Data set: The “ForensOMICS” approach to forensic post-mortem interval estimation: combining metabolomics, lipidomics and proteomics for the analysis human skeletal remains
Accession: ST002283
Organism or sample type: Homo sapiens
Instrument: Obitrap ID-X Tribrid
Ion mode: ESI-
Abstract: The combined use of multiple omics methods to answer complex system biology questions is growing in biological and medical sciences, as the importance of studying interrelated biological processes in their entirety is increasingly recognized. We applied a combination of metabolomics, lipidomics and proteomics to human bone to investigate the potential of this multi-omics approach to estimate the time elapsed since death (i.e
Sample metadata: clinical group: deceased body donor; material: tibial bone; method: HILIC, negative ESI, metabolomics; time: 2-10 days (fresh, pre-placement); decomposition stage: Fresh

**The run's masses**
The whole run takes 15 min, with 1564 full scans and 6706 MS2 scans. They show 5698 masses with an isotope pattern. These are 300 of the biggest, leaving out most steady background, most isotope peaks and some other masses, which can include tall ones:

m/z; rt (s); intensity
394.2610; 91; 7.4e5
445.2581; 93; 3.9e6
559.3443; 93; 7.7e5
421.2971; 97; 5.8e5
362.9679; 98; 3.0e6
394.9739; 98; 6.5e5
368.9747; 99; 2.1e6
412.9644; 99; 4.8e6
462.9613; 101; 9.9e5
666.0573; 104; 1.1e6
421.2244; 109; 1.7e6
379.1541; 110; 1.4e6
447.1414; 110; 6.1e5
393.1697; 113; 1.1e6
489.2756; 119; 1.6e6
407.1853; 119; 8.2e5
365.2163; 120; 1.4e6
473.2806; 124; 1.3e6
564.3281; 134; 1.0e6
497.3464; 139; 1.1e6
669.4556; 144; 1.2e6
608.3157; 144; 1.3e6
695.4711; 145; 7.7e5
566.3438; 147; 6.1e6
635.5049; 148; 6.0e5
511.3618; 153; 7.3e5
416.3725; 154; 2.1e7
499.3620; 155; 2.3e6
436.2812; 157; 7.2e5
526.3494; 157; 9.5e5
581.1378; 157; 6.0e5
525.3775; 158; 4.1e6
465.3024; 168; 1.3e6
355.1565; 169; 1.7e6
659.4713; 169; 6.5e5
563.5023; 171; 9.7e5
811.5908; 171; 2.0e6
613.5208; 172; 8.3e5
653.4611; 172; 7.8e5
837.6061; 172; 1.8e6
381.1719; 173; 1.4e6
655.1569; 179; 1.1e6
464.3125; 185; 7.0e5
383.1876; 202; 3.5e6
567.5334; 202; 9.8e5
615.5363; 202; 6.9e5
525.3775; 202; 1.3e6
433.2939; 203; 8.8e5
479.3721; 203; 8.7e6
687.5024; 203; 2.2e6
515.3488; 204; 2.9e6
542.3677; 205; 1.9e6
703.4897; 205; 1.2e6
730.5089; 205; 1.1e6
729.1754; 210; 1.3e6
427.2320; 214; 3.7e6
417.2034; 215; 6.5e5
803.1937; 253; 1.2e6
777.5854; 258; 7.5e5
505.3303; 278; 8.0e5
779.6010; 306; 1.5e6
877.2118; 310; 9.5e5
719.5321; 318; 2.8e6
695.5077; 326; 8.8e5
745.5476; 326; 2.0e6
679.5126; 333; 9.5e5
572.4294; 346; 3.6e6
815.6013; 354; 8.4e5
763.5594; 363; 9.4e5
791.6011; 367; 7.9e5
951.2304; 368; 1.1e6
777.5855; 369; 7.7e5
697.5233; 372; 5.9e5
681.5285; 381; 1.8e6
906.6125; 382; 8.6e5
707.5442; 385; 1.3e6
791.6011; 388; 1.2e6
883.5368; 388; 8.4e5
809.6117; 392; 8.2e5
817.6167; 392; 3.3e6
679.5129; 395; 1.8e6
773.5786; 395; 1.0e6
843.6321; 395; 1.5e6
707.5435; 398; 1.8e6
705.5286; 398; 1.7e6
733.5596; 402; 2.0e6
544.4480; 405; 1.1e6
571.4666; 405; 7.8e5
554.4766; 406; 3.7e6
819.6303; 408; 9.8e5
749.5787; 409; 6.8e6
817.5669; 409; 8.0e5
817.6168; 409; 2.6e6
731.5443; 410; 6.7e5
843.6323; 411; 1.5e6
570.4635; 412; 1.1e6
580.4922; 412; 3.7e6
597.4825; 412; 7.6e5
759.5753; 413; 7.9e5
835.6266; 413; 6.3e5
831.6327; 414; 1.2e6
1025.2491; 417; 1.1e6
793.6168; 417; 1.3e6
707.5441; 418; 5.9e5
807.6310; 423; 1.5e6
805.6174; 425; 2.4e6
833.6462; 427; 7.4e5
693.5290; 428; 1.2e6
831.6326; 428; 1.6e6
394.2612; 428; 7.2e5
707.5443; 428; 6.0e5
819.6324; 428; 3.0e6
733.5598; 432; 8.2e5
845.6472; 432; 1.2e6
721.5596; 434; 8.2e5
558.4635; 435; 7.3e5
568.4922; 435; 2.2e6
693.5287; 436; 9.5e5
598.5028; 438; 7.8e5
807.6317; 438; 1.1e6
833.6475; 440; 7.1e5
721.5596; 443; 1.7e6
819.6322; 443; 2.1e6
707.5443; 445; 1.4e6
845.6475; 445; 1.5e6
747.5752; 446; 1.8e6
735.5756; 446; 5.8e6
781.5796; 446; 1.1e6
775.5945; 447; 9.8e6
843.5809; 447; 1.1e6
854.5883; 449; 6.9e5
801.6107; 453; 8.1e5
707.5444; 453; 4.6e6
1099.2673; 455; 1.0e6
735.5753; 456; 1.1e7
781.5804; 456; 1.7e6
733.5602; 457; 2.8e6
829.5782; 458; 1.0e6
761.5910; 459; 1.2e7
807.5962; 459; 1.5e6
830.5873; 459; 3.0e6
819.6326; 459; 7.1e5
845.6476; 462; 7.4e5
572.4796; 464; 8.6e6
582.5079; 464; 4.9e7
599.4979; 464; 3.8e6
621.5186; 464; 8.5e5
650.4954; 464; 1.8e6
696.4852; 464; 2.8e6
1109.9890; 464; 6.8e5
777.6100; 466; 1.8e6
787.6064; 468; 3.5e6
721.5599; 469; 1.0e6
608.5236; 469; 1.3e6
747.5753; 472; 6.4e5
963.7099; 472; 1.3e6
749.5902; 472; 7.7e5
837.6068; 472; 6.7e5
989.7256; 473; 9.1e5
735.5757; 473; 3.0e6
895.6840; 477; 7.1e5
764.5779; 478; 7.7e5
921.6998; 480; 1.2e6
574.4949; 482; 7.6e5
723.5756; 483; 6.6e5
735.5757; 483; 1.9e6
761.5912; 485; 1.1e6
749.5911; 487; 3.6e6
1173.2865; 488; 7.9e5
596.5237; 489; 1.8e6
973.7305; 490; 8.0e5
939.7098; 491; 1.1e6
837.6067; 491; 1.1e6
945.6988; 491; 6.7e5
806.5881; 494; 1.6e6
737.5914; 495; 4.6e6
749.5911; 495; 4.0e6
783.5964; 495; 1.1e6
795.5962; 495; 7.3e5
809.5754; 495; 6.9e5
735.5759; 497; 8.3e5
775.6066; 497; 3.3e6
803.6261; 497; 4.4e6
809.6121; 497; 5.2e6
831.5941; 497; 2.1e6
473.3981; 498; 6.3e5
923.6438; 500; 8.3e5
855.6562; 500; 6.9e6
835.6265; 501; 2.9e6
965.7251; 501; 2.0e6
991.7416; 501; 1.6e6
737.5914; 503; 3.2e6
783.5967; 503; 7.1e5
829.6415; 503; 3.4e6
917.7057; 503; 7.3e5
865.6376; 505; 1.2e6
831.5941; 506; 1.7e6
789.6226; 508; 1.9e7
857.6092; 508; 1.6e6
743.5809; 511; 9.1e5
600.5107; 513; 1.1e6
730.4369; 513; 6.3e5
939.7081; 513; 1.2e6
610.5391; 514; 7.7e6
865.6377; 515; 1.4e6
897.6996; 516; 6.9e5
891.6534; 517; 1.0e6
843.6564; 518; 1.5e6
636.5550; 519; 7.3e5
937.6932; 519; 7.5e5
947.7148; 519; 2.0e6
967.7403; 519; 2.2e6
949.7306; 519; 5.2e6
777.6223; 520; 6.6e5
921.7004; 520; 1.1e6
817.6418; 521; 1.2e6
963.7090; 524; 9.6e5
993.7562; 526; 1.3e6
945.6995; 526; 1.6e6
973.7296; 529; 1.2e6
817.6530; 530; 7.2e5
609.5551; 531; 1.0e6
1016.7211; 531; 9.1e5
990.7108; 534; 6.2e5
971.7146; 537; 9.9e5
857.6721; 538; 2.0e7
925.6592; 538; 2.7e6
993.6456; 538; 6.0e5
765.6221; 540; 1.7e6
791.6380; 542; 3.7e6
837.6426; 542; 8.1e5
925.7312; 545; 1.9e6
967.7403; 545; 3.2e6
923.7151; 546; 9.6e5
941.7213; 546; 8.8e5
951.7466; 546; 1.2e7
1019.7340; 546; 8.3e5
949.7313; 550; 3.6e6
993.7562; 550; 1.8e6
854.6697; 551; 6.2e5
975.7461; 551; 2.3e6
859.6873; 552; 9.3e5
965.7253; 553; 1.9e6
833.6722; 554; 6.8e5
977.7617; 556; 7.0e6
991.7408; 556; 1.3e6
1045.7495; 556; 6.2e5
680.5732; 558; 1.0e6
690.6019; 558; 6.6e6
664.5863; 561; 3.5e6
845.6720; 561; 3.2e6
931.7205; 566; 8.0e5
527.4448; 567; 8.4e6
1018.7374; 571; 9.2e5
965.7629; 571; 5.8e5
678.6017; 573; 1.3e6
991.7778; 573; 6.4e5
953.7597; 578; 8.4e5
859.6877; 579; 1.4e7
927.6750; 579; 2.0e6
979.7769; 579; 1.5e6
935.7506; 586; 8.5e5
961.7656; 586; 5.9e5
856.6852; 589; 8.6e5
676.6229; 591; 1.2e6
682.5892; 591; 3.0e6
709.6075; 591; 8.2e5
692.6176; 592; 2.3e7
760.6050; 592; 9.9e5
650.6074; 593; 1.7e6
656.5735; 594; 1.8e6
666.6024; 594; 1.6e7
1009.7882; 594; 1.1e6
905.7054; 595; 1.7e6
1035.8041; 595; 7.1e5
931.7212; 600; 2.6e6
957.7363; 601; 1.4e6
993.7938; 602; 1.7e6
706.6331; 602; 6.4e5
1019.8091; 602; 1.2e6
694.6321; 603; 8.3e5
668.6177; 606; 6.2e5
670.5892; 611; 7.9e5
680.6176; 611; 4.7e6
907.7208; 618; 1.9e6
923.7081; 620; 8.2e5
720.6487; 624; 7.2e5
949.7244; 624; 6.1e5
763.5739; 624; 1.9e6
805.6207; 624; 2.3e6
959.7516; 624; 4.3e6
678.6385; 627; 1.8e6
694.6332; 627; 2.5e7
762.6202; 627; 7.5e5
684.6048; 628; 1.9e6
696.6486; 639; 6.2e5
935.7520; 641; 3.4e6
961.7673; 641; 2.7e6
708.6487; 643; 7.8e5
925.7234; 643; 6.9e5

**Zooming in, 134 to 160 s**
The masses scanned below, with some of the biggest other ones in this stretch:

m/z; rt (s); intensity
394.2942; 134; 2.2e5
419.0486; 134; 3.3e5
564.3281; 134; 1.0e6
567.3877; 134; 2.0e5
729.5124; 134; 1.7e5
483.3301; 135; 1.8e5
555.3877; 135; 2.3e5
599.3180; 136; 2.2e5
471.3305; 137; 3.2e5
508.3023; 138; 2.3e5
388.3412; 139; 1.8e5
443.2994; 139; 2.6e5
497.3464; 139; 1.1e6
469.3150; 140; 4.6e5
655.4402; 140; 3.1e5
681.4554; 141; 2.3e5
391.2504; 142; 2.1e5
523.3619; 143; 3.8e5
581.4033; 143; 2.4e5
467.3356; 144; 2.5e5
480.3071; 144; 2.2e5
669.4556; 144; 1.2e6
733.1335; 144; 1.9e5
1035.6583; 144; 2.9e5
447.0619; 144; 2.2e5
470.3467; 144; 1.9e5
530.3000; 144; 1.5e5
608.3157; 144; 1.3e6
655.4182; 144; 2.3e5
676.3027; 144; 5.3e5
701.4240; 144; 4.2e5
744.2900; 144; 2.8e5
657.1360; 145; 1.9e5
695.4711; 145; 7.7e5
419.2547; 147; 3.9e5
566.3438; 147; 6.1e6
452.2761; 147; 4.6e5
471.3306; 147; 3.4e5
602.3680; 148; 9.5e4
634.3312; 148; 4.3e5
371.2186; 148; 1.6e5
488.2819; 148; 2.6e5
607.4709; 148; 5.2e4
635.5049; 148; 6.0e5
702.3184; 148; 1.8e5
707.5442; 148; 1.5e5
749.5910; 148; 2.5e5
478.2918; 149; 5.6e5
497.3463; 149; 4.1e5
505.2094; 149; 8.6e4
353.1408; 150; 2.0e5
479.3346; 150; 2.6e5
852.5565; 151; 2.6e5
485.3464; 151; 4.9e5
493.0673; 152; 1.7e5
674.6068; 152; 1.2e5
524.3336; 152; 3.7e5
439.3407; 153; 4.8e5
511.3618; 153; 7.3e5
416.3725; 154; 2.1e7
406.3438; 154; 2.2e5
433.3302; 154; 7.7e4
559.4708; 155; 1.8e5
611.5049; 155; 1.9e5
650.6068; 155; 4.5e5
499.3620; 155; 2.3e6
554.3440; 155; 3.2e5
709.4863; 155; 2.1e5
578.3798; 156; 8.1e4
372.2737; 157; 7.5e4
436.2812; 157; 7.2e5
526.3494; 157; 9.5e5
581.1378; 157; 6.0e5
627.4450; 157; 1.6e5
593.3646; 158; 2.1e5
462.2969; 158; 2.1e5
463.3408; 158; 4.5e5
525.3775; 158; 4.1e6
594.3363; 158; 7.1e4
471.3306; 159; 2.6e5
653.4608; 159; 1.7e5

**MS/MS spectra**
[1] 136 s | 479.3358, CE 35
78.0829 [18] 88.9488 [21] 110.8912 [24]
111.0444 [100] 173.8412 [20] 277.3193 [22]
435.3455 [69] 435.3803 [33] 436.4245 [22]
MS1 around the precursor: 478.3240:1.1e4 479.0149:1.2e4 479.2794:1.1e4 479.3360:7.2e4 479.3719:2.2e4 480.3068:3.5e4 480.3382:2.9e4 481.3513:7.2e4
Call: Tentative composition C28H47O6-. This scan alone may not settle the call.
Annotated peaks: 111.0444 = C6H7O2-; 435.3455 = C27H47O4- (CO2 lost)

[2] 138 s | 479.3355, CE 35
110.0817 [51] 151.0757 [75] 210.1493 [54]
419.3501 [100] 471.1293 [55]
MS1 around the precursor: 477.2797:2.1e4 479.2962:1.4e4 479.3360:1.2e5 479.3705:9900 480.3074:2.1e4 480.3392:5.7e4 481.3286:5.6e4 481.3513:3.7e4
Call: Composition C28H47O6-; not identified further. This scan alone may not settle the call.
Annotated peaks: 151.0757 = C9H11O2-

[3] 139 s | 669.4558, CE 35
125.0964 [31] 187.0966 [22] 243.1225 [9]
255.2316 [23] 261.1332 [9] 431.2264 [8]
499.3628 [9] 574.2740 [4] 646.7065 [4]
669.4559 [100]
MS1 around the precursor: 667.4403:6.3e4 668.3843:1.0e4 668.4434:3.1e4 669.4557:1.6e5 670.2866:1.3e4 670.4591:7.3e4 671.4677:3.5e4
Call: Tentative composition C37H65O10-.
Annotated peaks: 125.0964 = C8H13O-; 187.0966 = C9H15O4-; 243.1225 = C12H19O5-; 255.2316 = C16H31O2-; 261.1332 = C12H21O6-; 431.2264 = C21H35O9-; 499.3628 = C28H51O7-; 669.4559 = C37H65O10- precursor

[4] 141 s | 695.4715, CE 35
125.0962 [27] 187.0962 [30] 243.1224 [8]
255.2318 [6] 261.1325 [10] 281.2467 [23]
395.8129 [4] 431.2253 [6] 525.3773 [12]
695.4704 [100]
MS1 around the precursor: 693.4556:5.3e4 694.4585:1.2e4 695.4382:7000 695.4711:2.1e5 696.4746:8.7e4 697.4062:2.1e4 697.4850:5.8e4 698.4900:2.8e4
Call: Tentative composition C39H67O10-.
Annotated peaks: 125.0962 = C8H13O-; 187.0962 = C9H15O4-; 243.1224 = C12H19O5-; 255.2318 = C16H31O2-; 261.1325 = C12H21O6-; 281.2467 = C18H33O2-; 431.2253 = C21H35O9-; 525.3773 = C30H53O7-; 695.4704 = C39H67O10- precursor

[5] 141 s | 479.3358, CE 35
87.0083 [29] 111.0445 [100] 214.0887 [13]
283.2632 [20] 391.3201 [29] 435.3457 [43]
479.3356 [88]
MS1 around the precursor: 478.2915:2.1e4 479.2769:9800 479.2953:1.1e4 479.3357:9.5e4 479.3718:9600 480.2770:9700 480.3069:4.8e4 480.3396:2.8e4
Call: Composition C28H47O6-; not identified further. This scan alone may not settle the call.
Annotated peaks: 87.0083 = C3H3O3-; 111.0445 = C6H7O2-; 283.2632 = C18H35O2-; 391.3201 = C25H43O3- (C3H4O3 lost); 435.3457 = C27H47O4- (CO2 lost); 479.3356 = C28H47O6- precursor

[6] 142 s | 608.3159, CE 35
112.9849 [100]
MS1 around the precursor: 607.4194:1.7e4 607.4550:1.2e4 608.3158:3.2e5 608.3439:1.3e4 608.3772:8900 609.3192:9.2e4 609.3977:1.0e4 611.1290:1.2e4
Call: Tentative composition C26H52NNaO11P-. This ion alone may not settle the call.
Annotated peaks: 112.9849 = C2H2NaO4-

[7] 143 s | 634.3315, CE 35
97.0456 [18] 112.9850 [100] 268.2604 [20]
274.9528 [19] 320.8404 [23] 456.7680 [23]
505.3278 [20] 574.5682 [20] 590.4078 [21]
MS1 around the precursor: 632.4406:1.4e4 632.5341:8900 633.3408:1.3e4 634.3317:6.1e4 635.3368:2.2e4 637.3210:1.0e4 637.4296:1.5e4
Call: Composition C28H54NNaO11P-; not identified further. This ion alone may not settle the call.

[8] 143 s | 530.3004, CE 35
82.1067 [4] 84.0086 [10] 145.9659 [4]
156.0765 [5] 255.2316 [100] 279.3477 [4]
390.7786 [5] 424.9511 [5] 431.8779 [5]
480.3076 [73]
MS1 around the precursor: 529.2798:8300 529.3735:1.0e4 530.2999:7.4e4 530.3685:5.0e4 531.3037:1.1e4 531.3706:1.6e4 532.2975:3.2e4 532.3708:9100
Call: Likely the lipid LPC 16:0 (C24H50NO7P, [M+Cl]-).
Annotated peaks: 84.0086 = C3H2NO2-; 255.2316 = C16H31O2-

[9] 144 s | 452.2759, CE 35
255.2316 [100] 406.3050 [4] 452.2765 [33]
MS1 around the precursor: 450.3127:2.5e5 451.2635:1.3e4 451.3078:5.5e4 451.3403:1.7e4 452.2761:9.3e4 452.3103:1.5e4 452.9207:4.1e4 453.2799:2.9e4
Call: Tentative composition C21H43NO7P-.
Annotated peaks: 255.2316 = C16H31O2-; 452.2765 = C21H43NO7P- precursor

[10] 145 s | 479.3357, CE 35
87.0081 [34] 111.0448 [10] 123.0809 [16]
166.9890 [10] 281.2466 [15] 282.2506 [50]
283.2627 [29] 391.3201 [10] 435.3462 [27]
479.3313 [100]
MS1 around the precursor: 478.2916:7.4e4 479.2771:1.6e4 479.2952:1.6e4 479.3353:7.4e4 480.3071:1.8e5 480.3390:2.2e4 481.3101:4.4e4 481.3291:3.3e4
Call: Composition C28H47O6-; not identified further. This scan alone may not settle the call.
Annotated peaks: 87.0081 = C3H3O3-; 111.0448 = C6H7O2-; 123.0809 = C8H11O-; 281.2466 = C18H33O2-; 283.2627 = C18H35O2-; 391.3201 = C25H43O3- (C3H4O3 lost); 435.3462 = C27H47O4- (CO2 lost); 479.3313 = C28H47O6- precursor

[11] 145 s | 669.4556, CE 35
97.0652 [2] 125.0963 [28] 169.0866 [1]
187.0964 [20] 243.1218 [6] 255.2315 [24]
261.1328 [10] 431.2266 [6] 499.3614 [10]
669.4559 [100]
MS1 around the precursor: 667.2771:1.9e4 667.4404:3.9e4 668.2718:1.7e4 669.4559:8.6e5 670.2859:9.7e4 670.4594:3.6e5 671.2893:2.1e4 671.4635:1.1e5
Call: Tentative composition C37H65O10-.
Annotated peaks: 97.0652 = C6H9O-; 125.0963 = C8H13O-; 169.0866 = C9H13O3-; 187.0964 = C9H15O4-; 243.1218 = C12H19O5-; 255.2315 = C16H31O2-; 261.1328 = C12H21O6-; 431.2266 = C21H35O9-; 499.3614 = C28H51O7-; 669.4559 = C37H65O10- precursor

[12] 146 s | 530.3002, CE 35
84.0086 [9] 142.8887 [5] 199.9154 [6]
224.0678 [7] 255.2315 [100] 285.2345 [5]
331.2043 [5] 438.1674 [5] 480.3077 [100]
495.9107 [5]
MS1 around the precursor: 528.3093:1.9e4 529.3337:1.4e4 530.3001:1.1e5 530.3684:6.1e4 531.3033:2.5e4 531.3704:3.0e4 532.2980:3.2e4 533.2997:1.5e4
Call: Composition C24H50ClNO7P-; not identified further.

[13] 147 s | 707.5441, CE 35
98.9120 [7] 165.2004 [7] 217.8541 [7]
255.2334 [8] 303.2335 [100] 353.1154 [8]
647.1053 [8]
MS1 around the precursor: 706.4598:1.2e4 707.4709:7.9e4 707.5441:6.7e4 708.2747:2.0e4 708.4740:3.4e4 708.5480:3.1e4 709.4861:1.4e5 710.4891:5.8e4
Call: Candidate ion formulas, none certain: C42H75O8- 0.37. The spectrum may be mixed.

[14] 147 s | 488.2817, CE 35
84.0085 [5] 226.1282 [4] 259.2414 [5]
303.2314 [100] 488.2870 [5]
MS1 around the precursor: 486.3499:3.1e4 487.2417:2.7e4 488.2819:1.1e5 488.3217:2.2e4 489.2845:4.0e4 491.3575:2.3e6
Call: Candidate ion formulas, none certain: C24H42NO9- 0.19.

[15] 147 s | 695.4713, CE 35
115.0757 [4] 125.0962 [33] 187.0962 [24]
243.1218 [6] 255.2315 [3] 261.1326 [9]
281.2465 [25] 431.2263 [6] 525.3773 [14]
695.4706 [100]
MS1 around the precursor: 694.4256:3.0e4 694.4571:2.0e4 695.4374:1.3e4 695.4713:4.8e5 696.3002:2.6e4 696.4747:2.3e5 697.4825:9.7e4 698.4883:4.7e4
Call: Tentative composition C39H67O10-.
Annotated peaks: 115.0757 = C6H11O2-; 125.0962 = C8H13O-; 187.0962 = C9H15O4-; 243.1218 = C12H19O5-; 255.2315 = C16H31O2-; 261.1326 = C12H21O6-; 281.2465 = C18H33O2-; 431.2263 = C21H35O9-; 525.3773 = C30H53O7-; 695.4706 = C39H67O10- precursor

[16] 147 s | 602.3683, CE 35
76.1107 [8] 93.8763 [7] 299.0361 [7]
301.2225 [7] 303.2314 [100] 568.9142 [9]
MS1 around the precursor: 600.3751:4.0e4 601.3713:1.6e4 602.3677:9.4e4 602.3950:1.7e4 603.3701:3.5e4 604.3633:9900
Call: Candidate ion formulas, none certain: C34H52NO8- 0.16.

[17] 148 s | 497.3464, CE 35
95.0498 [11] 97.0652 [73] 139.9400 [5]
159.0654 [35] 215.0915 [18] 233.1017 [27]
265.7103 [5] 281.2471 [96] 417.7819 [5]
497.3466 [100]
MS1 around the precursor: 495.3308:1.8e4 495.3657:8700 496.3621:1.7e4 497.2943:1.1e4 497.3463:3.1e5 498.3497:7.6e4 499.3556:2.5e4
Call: Tentative composition C28H49O7-.
Annotated peaks: 95.0498 = C6H7O-; 97.0652 = C6H9O-; 159.0654 = C7H11O4-; 215.0915 = C10H15O5-; 233.1017 = C10H17O6-; 281.2471 = C18H33O2-; 497.3466 = C28H49O7- precursor

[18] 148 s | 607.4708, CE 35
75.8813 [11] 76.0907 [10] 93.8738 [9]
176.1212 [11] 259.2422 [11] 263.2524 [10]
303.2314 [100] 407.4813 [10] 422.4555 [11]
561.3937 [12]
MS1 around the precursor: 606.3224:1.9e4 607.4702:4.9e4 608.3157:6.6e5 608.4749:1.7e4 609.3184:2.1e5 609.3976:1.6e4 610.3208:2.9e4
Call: Composition C40H63O4-; not identified further. This scan alone may not settle the call.
Annotated peaks: 259.2422 = C19H31-; 303.2314 = C20H31O2-

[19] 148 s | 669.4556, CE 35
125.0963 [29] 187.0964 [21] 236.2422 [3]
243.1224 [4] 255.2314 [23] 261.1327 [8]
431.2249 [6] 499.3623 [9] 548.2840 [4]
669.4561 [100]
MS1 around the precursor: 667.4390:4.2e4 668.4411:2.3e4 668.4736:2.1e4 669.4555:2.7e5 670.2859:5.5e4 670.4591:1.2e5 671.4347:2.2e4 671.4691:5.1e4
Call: Tentative composition C37H65O10-.
Annotated peaks: 125.0963 = C8H13O-; 187.0964 = C9H15O4-; 243.1224 = C12H19O5-; 255.2314 = C16H31O2-; 261.1327 = C12H21O6-; 431.2249 = C21H35O9-; 499.3623 = C28H51O7-; 669.4561 = C37H65O10- precursor

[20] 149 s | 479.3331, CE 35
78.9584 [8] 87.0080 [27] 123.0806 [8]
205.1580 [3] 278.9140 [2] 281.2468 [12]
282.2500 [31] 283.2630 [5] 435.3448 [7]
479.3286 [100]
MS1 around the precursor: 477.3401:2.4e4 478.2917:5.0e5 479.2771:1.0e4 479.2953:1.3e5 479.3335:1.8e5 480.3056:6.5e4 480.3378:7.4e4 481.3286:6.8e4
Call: Neutral losses: CO2 to 435.3448.

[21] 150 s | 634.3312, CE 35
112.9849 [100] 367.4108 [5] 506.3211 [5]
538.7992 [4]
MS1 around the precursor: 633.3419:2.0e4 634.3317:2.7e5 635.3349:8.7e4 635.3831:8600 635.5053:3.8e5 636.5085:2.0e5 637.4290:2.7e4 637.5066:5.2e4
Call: Tentative composition C28H54NNaO11P-. This ion alone may not settle the call.
Annotated peaks: 112.9849 = C2H2NaO4-

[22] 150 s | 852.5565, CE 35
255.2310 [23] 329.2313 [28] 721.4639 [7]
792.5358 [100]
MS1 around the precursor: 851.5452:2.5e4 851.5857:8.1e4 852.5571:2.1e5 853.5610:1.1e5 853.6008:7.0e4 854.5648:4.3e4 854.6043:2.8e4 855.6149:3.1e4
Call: A weak lead: PC 34:1;O3, C42H82NO11P, [M+HCOO]-.
Annotated peaks: 255.2310 = C16H31O2-; 329.2313 = C18H33O5-; 792.5358 = C41H79NO11P- (C2H4O2 lost)

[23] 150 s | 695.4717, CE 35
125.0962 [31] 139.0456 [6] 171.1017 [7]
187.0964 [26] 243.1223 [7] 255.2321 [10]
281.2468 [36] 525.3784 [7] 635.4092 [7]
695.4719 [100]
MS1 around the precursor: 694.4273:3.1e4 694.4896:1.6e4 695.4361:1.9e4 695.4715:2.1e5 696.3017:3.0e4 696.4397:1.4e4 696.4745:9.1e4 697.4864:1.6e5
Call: Tentative composition C39H67O10-.
Annotated peaks: 125.0962 = C8H13O-; 171.1017 = C9H15O3-; 187.0964 = C9H15O4-; 243.1223 = C12H19O5-; 255.2321 = C16H31O2-; 281.2468 = C18H33O2-; 525.3784 = C30H53O7-; 635.4092 = C36H59O9- (C3H8O lost); 695.4719 = C39H67O10- precursor

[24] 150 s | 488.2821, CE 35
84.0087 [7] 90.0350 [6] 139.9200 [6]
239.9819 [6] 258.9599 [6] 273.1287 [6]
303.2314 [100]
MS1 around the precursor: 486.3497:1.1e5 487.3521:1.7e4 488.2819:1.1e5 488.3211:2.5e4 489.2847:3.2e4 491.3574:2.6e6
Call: No annotation.

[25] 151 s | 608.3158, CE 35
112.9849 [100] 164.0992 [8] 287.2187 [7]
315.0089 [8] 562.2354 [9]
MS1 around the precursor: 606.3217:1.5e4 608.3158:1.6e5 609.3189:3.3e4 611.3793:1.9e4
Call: Comes out with scan 8, and the two masses fit one molecule, C24H50NO7P, as [M+Cl]- there and [M+CF3COO]- here. From this scan alone: Tentative composition C26H52NNaO11P-. This ion alone may not settle the call.
Annotated peaks: 112.9849 = C2H2NaO4-; 287.2187 = C16H31O4-

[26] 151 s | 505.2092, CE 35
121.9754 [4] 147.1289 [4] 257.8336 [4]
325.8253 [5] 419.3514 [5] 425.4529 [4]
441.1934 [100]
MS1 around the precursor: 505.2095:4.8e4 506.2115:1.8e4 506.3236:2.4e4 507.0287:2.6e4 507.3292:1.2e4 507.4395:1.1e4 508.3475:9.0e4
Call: Candidate ion formulas, none certain: C23H39O8P2- 0.14. Neutral losses: CH2O2 + H2O to 441.1934.

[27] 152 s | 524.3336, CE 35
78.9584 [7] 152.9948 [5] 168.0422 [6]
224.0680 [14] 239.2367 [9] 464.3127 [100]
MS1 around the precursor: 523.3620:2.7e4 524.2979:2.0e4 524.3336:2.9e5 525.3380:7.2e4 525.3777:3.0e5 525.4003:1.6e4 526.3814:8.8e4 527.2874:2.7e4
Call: Ion C25H51NO8P-, likely [M+HCOO]- of C24H50NO6P; structure open. Likely class: Glycerophospholipids.
Annotated peaks: 78.9584 = O3P-; 152.9948 = C3H6O5P-; 168.0422 = C4H11NO4P-; 224.0680 = C7H15NO5P-; 239.2367 = C16H31O-; 464.3127 = C23H47NO6P- (C2H4O2 lost)

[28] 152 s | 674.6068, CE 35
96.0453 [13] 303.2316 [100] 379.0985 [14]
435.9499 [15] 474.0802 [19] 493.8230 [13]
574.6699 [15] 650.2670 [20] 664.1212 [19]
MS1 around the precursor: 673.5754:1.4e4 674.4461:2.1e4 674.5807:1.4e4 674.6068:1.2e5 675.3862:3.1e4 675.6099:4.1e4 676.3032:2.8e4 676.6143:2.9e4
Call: Candidate ion formulas, none certain: C43H80NO4- 0.12.

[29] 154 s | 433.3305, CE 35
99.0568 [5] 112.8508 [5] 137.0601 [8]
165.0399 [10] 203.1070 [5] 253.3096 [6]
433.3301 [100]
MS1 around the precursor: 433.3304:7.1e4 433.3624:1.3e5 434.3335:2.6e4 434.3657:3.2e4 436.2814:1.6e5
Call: Tentative composition C27H45O4-. This scan alone may not settle the call. The spectrum may be mixed.

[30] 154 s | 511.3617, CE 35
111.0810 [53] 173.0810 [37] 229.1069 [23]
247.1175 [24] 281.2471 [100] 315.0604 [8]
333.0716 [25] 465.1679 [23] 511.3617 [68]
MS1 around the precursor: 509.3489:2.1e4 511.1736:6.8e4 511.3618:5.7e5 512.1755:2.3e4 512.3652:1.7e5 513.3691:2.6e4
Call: Tentative composition C29H51O7-.
Annotated peaks: 111.0810 = C7H11O-; 173.0810 = C8H13O4-; 229.1069 = C11H17O5-; 247.1175 = C11H19O6-; 281.2471 = C18H33O2-; 511.3617 = C29H51O7- precursor

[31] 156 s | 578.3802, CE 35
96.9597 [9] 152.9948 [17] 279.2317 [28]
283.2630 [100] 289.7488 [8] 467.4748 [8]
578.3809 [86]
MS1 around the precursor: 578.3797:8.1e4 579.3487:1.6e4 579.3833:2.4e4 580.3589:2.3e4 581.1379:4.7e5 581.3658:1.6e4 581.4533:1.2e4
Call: Ion C29H57NO8P-, likely [M-H]- of C29H58NO8P; structure open. Likely class: Glycerophospholipids.
Annotated peaks: 152.9948 = C3H6O5P-; 279.2317 = C18H31O2-; 283.2630 = C18H35O2-; 578.3809 = C29H57NO8P- precursor
Possible structures for C29H58NO8P [M-H]- (probability): 49% CCCCCCCCCCCCCCCCCC(=O)OCC(O)COP(=O)(O)OCCNC(=O)CCCCC; 51% other

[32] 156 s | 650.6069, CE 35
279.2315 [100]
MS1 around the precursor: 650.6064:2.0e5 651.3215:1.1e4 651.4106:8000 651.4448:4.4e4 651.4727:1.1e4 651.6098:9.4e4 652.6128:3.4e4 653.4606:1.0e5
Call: Candidate ion formulas, none certain: C41H80NO4- 0.68.

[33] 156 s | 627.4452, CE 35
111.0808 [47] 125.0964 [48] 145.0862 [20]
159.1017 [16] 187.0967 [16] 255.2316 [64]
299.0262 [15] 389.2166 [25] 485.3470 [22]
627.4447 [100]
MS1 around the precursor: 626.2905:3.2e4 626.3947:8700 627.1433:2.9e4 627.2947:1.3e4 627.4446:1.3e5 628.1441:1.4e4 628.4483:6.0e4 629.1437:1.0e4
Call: Tentative composition C35H63O9-.
Annotated peaks: 111.0808 = C7H11O-; 125.0964 = C8H13O-; 145.0862 = C7H13O3-; 159.1017 = C8H15O3-; 187.0967 = C9H15O4-; 255.2316 = C16H31O2-; 389.2166 = C19H33O8-; 485.3470 = C27H49O7-; 627.4447 = C35H63O9- precursor

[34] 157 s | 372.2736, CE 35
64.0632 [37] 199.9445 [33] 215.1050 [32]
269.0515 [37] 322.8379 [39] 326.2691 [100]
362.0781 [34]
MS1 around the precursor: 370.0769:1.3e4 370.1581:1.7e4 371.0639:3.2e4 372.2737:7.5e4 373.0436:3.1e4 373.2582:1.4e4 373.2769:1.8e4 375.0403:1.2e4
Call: Composition C20H38NO5-; not identified further. This scan alone may not settle the call. Some main peaks are unassigned, so the spectrum may be mixed.

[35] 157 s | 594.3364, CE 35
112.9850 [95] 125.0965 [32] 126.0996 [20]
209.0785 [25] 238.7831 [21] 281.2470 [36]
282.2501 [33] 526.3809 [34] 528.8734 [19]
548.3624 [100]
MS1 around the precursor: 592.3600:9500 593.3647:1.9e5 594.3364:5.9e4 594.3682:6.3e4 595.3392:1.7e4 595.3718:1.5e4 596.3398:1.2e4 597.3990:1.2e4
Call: Tentative composition C26H54NNaO10P-. This ion alone may not settle the call. The spectrum may be mixed.

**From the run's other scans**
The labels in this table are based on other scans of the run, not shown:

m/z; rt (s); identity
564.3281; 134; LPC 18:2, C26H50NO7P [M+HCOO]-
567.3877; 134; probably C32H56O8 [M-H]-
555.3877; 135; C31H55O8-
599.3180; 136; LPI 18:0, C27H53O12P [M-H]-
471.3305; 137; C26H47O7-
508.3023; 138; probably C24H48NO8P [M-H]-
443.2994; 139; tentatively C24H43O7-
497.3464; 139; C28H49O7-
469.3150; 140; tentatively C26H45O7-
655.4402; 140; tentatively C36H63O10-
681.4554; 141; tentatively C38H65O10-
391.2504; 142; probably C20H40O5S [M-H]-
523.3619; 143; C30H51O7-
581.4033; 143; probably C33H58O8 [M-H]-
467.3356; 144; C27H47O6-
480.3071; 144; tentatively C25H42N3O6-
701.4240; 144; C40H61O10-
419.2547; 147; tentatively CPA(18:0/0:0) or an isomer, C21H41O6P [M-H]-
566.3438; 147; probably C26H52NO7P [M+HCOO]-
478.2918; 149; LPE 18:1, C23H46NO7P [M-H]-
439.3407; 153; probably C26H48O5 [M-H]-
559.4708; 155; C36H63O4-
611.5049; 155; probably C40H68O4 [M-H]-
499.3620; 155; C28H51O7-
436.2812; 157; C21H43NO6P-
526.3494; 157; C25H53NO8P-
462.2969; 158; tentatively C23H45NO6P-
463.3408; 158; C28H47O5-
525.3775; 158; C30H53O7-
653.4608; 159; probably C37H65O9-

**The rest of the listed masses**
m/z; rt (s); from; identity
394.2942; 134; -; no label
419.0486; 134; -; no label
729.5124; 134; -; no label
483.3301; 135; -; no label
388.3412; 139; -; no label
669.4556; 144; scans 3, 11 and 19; tentatively C37H65O10-
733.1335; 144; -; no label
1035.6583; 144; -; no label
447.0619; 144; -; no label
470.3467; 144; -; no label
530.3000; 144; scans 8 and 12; likely LPC 16:0, C24H50NO7P [M+Cl]-
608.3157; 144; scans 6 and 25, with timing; tentatively C26H52NNaO11P-, though it may just be [M+CF3COO]- of the molecule that gives 530.3000 (likely LPC 16:0)
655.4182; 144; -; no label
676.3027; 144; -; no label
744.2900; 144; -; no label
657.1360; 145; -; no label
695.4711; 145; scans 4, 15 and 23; tentatively C39H67O10-
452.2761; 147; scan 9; tentatively C21H43NO7P-
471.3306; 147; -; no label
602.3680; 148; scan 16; no label
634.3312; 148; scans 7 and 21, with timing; probably [M+HCOO+HCOONa]- of the molecule that gives 566.3438 (C26H52NO7P)
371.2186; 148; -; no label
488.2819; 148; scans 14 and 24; no label
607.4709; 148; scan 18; probably C40H63O4-
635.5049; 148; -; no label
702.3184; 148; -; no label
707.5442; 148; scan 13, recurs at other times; no label (perhaps background, or a peak's tail)
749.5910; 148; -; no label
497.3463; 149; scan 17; tentatively C28H49O7-
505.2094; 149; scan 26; no label
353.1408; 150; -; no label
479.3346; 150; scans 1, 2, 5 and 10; tentatively C28H47O6-
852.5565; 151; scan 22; tentatively PC 34:1;O3, C42H82NO11P [M+HCOO]-
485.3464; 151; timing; probably [M+HCOO]- of the molecule that gives 439.3407 (C26H48O5)
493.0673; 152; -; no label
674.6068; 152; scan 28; no label
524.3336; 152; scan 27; probably C24H50NO6P [M+HCOO]-
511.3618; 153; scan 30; tentatively C29H51O7-
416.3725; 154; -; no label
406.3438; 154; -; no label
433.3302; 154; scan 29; tentatively C27H45O4- (the spectrum may be mixed)
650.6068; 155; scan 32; no label
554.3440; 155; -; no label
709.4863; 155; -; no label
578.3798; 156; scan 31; probably C29H58NO8P [M-H]-
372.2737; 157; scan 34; probably C20H38NO5- (the spectrum may be mixed)
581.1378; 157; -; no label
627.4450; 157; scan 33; tentatively C35H63O9-
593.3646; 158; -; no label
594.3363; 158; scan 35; tentatively C26H54NNaO10P- (the spectrum may be mixed)
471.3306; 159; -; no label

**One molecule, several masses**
- At 147 s, 2 masses probably come from one molecule, C26H52NO7P: 566.3438 [M+HCOO]- and 634.3312 [M+HCOO+HCOONa]-.
- At 153 s, 2 masses probably come from one molecule, C26H48O5: 439.3407 [M-H]- and 485.3464 [M+HCOO]-.